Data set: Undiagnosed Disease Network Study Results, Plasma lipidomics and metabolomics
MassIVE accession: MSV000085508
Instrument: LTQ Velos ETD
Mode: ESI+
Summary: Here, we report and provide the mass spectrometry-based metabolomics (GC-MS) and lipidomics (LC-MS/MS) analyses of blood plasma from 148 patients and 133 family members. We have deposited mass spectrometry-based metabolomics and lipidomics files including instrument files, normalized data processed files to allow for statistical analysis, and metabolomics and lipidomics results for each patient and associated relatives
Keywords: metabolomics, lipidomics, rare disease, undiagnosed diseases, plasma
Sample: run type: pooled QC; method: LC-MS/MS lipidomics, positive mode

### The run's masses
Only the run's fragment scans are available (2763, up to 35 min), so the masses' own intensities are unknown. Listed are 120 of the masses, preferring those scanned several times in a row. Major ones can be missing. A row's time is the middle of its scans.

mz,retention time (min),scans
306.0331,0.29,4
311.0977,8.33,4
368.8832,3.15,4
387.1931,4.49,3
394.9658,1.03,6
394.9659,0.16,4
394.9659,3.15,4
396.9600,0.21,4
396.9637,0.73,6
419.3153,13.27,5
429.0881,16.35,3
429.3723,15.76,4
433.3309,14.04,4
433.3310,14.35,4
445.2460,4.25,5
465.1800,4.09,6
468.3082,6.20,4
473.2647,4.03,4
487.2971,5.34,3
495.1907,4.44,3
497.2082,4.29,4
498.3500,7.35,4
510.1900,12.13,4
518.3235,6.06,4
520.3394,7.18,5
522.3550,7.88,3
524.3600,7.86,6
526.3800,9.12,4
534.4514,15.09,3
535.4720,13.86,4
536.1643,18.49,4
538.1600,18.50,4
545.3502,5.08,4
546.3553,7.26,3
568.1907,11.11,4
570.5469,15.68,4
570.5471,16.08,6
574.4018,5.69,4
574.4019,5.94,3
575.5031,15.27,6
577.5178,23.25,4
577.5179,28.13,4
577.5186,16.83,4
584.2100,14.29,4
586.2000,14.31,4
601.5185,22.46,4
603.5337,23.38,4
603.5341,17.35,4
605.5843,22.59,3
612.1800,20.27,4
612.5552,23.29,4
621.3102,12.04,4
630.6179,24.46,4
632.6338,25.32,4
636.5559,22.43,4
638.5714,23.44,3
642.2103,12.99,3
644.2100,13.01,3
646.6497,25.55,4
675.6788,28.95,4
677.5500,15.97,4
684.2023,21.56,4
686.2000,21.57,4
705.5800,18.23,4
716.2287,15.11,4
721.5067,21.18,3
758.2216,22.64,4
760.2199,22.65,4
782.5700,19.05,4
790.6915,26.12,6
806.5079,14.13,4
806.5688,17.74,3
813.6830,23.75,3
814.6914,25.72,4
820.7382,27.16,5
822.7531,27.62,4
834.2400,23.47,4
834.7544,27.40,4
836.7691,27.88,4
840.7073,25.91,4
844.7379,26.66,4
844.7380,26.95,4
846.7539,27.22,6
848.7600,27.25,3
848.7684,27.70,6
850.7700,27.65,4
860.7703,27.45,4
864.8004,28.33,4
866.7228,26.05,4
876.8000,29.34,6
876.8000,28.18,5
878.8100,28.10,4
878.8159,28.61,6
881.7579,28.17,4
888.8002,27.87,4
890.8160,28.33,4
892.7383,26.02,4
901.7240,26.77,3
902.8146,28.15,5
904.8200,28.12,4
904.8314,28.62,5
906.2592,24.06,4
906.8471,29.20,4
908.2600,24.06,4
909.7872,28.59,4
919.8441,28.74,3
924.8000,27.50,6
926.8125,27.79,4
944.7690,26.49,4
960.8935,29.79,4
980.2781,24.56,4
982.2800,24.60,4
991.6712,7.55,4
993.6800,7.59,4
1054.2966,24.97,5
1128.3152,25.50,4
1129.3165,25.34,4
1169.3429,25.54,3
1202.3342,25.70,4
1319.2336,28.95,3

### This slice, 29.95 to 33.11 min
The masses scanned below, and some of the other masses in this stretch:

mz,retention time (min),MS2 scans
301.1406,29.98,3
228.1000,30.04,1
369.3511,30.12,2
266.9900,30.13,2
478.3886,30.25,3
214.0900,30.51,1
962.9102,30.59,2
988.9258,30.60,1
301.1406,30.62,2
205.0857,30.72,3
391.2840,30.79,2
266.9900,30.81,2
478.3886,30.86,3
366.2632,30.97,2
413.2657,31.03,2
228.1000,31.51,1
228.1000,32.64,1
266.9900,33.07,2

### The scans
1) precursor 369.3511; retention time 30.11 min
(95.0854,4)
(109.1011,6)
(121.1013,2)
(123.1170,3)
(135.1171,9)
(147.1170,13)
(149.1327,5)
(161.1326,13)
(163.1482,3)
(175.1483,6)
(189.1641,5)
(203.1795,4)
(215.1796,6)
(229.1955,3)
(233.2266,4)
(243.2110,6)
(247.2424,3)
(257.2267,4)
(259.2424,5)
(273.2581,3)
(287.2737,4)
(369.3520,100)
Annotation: Composition C27H45+; not identified further. Likely class: Steroids and steroid derivatives.
Annotated peaks: 95.0854 C7H11+; 109.1011 C8H13+; 121.1013 C9H13+; 123.1170 C9H15+; 135.1171 C10H15+; 147.1170 C11H15+; 149.1327 C11H17+; 161.1326 C12H17+; 163.1482 C12H19+; 175.1483 C13H19+; 189.1641 C14H21+; 203.1795 C15H23+; 215.1796 C16H23+; 229.1955 C17H25+; 233.2266 C17H29+; 243.2110 C18H27+; 247.2424 C18H31+; 257.2267 C19H29+; 259.2424 C19H31+; 273.2581 C20H33+ loss of C7H12; 287.2737 C21H35+ loss of C6H10; 369.3520 C27H45+ precursor

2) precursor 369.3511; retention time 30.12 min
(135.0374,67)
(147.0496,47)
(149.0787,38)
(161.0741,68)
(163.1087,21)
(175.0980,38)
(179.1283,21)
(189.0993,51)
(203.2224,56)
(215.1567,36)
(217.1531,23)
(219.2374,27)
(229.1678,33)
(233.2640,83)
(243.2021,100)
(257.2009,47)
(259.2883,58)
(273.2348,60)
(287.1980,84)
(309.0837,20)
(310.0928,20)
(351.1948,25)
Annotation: Composition C27H45+; not identified further. This scan alone may not settle the call. Some main peaks are unassigned, so the spectrum may be mixed.

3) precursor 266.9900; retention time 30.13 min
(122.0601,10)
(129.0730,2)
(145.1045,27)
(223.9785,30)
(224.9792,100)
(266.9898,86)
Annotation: Reads as inorganic or metal-containing ion.

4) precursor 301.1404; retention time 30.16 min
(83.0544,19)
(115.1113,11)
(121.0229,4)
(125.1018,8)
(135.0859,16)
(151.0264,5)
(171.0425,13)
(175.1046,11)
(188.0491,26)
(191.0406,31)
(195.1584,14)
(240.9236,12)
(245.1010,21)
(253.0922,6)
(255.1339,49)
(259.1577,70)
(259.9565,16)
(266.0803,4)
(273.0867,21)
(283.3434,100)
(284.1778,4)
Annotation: Ion formula probably C16H22NaO4+. This scan alone may not settle the call. Some main peaks are unassigned, so the spectrum may be mixed.

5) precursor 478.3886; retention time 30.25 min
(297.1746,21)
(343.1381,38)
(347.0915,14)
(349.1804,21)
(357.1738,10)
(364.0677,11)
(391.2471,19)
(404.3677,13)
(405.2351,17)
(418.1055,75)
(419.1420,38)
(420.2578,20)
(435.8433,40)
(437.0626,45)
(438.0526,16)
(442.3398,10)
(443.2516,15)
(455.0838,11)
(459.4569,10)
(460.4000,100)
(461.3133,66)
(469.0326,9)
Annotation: Ion formula probably C29H52NO4+. This scan alone may not settle the call. Some main peaks are unassigned, so the spectrum may be mixed.

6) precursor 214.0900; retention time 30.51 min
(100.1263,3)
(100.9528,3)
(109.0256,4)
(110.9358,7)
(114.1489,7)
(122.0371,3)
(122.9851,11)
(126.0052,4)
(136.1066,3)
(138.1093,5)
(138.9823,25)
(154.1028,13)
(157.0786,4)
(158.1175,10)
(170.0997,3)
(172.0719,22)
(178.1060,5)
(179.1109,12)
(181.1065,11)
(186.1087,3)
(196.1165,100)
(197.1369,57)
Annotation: No formula scored well. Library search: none.

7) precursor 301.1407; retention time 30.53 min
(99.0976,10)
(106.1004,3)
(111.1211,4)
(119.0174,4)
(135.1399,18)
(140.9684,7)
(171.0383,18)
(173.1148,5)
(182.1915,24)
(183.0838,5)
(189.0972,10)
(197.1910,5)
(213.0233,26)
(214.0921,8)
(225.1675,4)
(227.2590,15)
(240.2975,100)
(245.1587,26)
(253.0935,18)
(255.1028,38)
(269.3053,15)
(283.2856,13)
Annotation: Ion formula probably C16H22NaO4+. This scan alone may not settle the call. Some main peaks are unassigned, so the spectrum may be mixed.

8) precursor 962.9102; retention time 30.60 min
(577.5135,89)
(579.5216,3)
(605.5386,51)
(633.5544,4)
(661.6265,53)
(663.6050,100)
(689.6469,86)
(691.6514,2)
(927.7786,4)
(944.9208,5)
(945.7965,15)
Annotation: Composition C61H120NO6+; not identified further.

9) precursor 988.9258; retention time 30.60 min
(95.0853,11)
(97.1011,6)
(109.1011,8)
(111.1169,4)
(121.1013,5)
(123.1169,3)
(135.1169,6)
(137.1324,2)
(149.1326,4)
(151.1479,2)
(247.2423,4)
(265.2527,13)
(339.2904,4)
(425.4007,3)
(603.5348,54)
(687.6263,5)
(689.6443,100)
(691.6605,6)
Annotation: Level 3: TG 60:2 | C63H118O6 | [M+NH4]+.
Annotated peaks: 95.0853 C7H11+; 97.1011 C7H13+; 109.1011 C8H13+; 121.1013 C9H13+; 135.1169 C10H15+; 149.1326 C11H17+; 247.2423 C18H31+; 265.2527 C18H33O+; 603.5348 C39H71O4+; 687.6263 C45H83O4+; 689.6443 C45H85O4+; 691.6605 C45H87O4+

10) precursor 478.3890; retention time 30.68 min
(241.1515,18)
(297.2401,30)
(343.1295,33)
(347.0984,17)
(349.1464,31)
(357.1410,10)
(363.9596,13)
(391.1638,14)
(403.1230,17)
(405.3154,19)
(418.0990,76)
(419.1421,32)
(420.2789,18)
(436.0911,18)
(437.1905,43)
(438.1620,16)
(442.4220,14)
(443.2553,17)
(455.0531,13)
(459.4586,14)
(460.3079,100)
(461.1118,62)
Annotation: Ion formula probably C29H52NO4+. This scan alone may not settle the call. Some main peaks are unassigned, so the spectrum may be mixed.

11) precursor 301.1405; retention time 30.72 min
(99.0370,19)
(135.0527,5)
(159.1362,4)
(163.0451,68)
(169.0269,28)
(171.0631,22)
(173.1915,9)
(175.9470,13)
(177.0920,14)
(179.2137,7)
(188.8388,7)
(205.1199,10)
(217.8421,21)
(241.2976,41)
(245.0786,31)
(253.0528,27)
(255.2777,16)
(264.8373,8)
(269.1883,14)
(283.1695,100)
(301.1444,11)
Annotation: Ion formula probably C16H22NaO4+. This scan alone may not settle the call. Some main peaks are unassigned, so the spectrum may be mixed.

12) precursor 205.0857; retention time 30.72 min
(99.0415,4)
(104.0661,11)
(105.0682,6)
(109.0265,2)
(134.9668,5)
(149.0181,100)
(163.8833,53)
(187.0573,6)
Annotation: Ion formula probably C12H13O3+. This scan alone may not settle the call. Some main peaks are unassigned, so the spectrum may be mixed.

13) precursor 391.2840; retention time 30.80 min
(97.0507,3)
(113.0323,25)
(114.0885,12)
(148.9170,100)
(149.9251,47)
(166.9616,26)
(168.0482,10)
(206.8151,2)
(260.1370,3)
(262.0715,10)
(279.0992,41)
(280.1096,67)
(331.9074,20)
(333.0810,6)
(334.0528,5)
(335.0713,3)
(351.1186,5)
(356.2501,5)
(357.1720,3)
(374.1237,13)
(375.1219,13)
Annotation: Composition C24H39O4+; not identified further. This scan alone may not settle the call. Some main peaks are unassigned, so the spectrum may be mixed.

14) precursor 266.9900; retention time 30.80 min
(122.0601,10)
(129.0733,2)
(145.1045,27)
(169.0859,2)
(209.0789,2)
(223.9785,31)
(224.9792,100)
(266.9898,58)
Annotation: Reads as inorganic or metal-containing ion.

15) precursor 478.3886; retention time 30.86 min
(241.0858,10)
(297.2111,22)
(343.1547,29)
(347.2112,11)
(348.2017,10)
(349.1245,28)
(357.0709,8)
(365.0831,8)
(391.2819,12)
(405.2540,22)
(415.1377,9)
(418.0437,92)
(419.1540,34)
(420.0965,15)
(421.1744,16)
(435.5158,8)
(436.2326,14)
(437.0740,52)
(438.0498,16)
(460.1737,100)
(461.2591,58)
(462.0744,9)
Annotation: Ion formula probably C29H52NO4+. Some main peaks are unassigned, so the spectrum may be mixed.

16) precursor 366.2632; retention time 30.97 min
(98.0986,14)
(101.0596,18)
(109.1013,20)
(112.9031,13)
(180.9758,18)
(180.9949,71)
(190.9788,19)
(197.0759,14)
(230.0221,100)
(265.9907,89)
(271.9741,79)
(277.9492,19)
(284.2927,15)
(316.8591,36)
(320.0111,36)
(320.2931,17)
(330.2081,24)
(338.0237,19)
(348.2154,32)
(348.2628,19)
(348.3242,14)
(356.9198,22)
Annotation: Ion formula probably C21H36NO4+. This scan alone may not settle the call.

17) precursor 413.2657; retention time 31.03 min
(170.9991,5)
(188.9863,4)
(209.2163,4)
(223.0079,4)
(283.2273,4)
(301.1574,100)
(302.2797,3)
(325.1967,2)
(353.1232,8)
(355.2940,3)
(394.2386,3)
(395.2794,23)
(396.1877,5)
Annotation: Composition C24H38NaO4+; not identified further. Another ion of the same compound would help confirm this. Some main peaks are unassigned, so the spectrum may be mixed.

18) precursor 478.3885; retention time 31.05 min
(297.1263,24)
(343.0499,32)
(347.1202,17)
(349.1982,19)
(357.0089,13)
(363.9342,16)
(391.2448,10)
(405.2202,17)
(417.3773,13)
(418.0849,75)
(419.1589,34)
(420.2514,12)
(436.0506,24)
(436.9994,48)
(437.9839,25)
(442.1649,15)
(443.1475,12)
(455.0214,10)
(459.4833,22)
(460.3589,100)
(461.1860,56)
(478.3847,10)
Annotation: Ion formula probably C29H52NO4+. This scan alone may not settle the call. Some main peaks are unassigned, so the spectrum may be mixed.

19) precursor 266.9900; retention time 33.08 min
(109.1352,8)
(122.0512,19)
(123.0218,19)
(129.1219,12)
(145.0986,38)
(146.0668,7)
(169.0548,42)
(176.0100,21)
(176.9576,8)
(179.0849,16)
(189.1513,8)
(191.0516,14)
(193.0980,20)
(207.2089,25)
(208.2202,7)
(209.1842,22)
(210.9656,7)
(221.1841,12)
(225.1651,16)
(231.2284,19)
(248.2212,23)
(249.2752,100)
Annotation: Reads as inorganic or metal-containing ion. This scan alone may not settle the call.

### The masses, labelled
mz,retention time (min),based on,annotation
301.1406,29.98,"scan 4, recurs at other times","tentatively C16H22NaO4+ (the spectrum may be mixed) (perhaps background, or a peak's tail)"
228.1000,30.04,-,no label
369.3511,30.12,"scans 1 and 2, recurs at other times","C27H45+ (perhaps background, or a peak's tail)"
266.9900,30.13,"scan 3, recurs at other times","probably an inorganic or metal-containing ion (perhaps background, or a peak's tail)"
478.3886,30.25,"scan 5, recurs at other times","tentatively C29H52NO4+ (the spectrum may be mixed) (perhaps background, or a peak's tail)"
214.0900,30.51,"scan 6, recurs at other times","no label (perhaps background, or a peak's tail)"
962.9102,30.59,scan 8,probably C61H120NO6+
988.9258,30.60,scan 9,"TG 60:2, C63H118O6 [M+NH4]+"
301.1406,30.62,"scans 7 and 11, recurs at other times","tentatively C16H22NaO4+ (the spectrum may be mixed) (perhaps background, or a peak's tail)"
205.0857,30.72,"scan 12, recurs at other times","tentatively C12H13O3+ (the spectrum may be mixed) (perhaps background, or a peak's tail)"
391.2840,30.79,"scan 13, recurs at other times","probably C24H39O4+ (the spectrum may be mixed) (perhaps background, or a peak's tail)"
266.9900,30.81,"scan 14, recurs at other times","probably an inorganic or metal-containing ion (perhaps background, or a peak's tail)"
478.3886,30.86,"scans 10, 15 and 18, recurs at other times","tentatively C29H52NO4+ (the spectrum may be mixed) (perhaps background, or a peak's tail)"
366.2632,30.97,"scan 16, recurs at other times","tentatively C21H36NO4+ (perhaps background, or a peak's tail)"
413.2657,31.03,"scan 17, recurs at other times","probably C24H38NaO4+ (the spectrum may be mixed) (perhaps background, or a peak's tail)"
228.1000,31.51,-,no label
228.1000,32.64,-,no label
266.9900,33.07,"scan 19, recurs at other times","probably an inorganic or metal-containing ion (perhaps background, or a peak's tail)"